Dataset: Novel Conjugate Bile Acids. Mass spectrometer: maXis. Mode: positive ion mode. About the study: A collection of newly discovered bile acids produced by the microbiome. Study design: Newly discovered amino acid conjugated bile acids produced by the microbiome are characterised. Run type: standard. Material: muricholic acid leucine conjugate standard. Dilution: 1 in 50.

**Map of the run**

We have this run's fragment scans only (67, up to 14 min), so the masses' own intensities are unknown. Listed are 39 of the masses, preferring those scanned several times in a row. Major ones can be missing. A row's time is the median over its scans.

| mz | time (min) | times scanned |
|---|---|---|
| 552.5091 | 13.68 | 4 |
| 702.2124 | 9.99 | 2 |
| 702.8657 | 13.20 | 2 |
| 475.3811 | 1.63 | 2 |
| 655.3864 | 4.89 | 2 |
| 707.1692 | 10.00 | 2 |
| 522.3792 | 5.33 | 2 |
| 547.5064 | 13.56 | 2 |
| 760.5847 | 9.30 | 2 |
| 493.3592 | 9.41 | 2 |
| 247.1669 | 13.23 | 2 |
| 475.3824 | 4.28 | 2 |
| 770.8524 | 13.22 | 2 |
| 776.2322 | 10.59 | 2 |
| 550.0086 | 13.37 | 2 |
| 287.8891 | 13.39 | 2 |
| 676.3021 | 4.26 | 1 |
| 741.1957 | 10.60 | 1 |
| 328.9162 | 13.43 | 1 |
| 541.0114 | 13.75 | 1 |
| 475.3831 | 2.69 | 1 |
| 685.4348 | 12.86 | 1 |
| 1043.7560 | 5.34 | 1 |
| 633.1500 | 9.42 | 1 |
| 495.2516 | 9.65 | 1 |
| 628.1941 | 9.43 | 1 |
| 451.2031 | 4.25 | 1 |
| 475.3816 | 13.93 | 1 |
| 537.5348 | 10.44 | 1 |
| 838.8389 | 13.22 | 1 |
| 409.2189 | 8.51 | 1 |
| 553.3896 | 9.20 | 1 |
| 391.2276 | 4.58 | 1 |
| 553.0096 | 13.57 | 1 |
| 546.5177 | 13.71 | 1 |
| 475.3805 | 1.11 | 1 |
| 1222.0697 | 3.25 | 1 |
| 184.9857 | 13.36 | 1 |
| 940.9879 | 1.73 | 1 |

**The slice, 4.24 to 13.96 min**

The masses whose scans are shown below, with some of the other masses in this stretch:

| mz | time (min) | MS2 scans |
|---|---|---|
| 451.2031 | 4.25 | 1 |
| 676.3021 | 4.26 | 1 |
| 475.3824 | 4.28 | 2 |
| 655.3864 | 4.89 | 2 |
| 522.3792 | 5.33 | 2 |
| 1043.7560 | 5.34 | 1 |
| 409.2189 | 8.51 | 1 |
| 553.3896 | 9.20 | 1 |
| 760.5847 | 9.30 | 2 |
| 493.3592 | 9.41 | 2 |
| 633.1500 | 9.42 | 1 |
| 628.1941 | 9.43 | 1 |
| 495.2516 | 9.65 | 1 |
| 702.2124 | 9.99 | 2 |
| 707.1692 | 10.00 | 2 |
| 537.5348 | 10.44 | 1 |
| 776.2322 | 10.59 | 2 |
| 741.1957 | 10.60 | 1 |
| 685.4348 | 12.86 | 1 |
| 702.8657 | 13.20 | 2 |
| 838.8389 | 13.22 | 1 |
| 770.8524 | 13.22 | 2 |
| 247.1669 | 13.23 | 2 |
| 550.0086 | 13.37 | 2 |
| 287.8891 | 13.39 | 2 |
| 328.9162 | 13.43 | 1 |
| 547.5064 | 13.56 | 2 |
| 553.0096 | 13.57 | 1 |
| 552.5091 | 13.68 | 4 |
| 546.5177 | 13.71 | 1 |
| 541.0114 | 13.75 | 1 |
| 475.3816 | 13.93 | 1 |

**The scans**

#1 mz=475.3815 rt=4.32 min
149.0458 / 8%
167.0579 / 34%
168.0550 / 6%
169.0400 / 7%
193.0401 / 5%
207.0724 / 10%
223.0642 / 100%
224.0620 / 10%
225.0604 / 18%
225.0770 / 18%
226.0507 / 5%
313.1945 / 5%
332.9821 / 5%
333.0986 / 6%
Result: Likely siloxane background ion.

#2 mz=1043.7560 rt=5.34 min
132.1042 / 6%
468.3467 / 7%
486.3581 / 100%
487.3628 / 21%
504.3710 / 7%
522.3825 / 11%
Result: Ion formula probably C60H103N2O12+. Another ion of the same compound would help confirm this.
Fragment ions:
504.3710 = C30H50NO5+
486.3581 = C30H48NO4+
468.3467 = C30H46NO3+

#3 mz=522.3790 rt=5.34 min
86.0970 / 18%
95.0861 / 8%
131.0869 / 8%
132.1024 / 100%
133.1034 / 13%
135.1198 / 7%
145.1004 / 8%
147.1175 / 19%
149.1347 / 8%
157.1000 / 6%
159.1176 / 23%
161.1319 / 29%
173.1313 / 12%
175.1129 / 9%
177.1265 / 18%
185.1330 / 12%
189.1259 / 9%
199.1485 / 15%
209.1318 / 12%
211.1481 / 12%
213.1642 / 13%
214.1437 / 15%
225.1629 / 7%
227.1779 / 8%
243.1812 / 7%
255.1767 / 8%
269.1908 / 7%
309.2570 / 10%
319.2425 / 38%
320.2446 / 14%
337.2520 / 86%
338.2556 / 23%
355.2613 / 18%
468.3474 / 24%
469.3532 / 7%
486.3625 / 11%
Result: C30H52NO6+; most likely C30H51NO6 as [M+H]+. No structure assigned. Class: Steroids and steroid derivatives.
Candidates for C30H51NO6 [M+H]+, with the chance of each:
CC(C)CC(NC(=O)CCC(C)C1CCC2C3C(O)C(O)C4CC(O)CCC4(C)C3CCC12C)C(=O)O (in silico) 0.21
not listed 0.79
Fragment ions:
468.3474 = C30H46NO3+ (3 H2O lost)
269.1908 = C19H25O+
214.1437 = C11H20NO3+
213.1642 = C16H21+
211.1481 = C16H19+
199.1485 = C15H19+
185.1330 = C14H17+
175.1129 = C12H15O+
161.1319 = C12H17+
159.1176 = C12H15+
147.1175 = C11H15+
132.1024 = C6H14NO2+
95.0861 = C7H11+
86.0970 = C5H12N+

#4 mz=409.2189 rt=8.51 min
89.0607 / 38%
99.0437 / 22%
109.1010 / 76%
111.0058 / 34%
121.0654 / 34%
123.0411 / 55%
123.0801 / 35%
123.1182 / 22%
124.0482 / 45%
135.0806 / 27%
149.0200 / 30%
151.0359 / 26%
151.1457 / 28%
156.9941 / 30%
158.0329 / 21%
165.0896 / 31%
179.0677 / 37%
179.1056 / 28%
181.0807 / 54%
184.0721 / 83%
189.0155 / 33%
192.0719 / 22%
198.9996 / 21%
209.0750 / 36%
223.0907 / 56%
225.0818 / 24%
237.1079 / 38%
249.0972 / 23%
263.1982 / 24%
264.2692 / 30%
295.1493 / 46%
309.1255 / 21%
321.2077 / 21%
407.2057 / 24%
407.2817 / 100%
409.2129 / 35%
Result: Fragments with one fitting formula: 135.0806 C9H11O+, 121.0654 C8H9O+, 109.1010 C8H13+.

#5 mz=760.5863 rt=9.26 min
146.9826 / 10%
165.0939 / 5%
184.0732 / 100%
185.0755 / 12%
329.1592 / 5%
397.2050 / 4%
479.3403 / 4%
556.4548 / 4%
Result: C42H83NO8P+; most likely C42H82NO8P as [M+H]+. No structure assigned. Class: Glycerophospholipids.
Fragment ions:
184.0732 = C5H15NO4P+

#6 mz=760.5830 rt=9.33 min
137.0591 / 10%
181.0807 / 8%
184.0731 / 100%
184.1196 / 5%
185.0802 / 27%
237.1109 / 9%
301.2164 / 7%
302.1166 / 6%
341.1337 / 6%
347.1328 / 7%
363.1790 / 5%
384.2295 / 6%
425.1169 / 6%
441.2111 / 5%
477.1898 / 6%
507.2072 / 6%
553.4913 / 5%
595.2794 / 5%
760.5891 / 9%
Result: Level 3: PC 34:1 | C42H82NO8P | [M+H]+.
Fragment ions:
760.5891 = precursor
384.2295 = C20H35NO4P+
302.1166 = C13H21NO5P+
301.2164 = C20H29O2+
184.0731 = C5H15NO4P+
137.0591 = C8H9O2+

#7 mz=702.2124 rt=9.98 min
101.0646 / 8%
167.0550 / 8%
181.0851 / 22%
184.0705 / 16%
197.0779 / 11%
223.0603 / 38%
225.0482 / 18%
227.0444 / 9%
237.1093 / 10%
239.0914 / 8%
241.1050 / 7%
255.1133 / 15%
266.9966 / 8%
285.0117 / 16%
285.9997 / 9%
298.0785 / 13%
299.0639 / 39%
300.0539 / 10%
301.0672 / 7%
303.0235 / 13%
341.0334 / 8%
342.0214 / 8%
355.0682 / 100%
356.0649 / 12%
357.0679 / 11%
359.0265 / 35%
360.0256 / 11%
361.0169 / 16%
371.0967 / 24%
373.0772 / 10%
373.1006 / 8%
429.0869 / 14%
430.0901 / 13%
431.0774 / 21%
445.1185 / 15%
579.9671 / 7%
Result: Likely siloxane background ion. A better scan would help confirm this.

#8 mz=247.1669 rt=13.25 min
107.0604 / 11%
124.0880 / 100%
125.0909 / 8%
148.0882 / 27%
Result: Composition C12H19N6+; not identified further. Another ion of the same compound would help confirm this.
Fragment ions:
148.0882 = C8H10N3+ (C4H9N3 lost)
124.0880 = C6H10N3+
107.0604 = C6H7N2+

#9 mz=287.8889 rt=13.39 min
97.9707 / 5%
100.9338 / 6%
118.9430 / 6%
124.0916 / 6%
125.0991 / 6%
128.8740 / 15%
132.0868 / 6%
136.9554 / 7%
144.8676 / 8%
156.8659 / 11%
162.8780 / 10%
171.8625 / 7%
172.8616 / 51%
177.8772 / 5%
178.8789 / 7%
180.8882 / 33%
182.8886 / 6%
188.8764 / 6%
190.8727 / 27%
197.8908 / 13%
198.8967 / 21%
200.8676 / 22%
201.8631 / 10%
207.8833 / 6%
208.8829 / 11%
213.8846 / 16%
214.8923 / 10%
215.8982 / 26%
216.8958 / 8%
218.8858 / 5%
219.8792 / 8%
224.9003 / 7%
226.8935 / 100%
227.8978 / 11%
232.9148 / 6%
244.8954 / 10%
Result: Likely inorganic or metal-containing ion.

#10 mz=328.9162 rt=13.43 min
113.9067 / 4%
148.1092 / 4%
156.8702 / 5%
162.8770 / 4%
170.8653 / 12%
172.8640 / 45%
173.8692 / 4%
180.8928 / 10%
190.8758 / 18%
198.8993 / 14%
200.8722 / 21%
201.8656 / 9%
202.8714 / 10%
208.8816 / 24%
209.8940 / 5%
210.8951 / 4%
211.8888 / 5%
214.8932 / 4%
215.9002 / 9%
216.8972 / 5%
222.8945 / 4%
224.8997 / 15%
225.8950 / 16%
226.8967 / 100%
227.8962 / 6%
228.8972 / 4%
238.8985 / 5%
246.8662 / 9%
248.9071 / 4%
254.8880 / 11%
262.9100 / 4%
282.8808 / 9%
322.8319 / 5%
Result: Likely inorganic or metal-containing ion.

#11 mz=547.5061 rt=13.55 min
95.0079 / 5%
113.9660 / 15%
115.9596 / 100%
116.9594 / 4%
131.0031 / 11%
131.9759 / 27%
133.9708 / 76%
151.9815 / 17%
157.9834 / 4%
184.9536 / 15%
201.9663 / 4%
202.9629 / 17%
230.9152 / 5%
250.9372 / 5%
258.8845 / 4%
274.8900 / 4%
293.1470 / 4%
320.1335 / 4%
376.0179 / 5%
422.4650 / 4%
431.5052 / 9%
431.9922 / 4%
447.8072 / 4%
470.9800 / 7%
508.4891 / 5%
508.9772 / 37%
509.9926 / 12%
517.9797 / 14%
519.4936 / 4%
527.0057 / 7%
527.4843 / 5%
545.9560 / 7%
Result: Likely inorganic or metal-containing ion.

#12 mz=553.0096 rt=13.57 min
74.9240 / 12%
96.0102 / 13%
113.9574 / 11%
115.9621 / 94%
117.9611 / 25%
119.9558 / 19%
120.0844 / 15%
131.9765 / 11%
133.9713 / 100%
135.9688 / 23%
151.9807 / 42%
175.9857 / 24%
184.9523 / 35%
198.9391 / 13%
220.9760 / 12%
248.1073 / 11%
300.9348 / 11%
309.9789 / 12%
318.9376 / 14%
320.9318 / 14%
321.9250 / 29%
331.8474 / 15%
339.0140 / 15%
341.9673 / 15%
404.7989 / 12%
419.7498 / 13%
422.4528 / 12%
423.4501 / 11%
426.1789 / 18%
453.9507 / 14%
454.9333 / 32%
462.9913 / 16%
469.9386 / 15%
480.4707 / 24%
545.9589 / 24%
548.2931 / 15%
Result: Likely inorganic or metal-containing ion.

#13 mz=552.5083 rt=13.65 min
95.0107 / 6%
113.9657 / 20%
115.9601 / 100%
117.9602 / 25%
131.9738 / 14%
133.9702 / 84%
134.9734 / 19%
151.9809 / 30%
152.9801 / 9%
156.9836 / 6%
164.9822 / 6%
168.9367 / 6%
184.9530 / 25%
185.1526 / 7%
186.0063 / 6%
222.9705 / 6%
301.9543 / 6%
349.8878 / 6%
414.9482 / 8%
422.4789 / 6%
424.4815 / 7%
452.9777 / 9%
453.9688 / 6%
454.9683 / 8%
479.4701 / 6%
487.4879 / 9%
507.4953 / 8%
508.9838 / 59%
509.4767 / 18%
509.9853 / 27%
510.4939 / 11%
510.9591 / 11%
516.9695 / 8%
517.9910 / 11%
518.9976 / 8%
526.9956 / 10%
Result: Likely inorganic or metal-containing ion.

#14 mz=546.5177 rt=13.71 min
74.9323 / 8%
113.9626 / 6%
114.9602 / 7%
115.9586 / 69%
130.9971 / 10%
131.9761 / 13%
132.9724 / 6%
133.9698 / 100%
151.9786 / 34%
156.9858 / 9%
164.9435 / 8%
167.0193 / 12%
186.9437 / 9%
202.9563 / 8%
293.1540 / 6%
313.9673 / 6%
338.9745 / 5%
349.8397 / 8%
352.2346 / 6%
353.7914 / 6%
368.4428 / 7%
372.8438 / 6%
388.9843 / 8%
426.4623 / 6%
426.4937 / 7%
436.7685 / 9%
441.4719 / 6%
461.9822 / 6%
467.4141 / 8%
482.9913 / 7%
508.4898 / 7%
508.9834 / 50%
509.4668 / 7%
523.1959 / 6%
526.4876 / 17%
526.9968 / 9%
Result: Likely inorganic or metal-containing ion.

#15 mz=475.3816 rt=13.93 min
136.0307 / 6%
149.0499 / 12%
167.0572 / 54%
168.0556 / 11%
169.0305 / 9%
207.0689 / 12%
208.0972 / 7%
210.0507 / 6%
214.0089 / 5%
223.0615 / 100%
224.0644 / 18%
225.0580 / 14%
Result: Likely siloxane background ion.

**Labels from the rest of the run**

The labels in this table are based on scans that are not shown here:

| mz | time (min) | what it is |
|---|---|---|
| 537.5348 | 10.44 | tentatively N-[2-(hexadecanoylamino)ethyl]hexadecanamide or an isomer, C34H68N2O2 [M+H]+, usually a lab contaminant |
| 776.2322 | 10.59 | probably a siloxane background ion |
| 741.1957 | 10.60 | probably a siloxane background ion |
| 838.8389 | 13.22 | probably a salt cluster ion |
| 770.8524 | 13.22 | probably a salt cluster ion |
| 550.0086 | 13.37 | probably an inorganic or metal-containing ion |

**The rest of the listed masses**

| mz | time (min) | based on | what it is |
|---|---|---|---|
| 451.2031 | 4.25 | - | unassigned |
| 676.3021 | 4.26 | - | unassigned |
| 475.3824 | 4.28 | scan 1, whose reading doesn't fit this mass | unassigned |
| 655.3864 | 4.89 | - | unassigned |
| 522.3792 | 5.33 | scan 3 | probably C30H51NO6 [M+H]+ |
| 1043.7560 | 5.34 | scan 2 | tentatively C60H103N2O12+ |
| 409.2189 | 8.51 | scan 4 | unassigned |
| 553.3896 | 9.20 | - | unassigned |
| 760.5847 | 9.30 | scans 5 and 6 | PC 34:1, C42H82NO8P [M+H]+ |
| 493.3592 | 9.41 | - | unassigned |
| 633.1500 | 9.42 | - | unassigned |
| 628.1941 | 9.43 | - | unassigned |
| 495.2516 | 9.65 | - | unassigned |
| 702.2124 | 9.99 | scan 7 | probably a siloxane background ion |
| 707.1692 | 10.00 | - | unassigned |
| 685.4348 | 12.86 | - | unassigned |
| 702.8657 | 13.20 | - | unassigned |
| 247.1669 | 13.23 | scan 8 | probably C12H19N6+ |
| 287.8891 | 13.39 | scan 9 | probably an inorganic or metal-containing ion |
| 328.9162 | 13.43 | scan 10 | probably an inorganic or metal-containing ion |
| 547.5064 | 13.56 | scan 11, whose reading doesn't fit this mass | unassigned |
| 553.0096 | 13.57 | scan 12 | probably an inorganic or metal-containing ion |
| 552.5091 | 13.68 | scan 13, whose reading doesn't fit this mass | unassigned |
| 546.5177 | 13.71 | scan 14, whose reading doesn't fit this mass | unassigned |
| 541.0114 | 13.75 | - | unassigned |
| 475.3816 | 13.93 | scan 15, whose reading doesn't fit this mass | unassigned |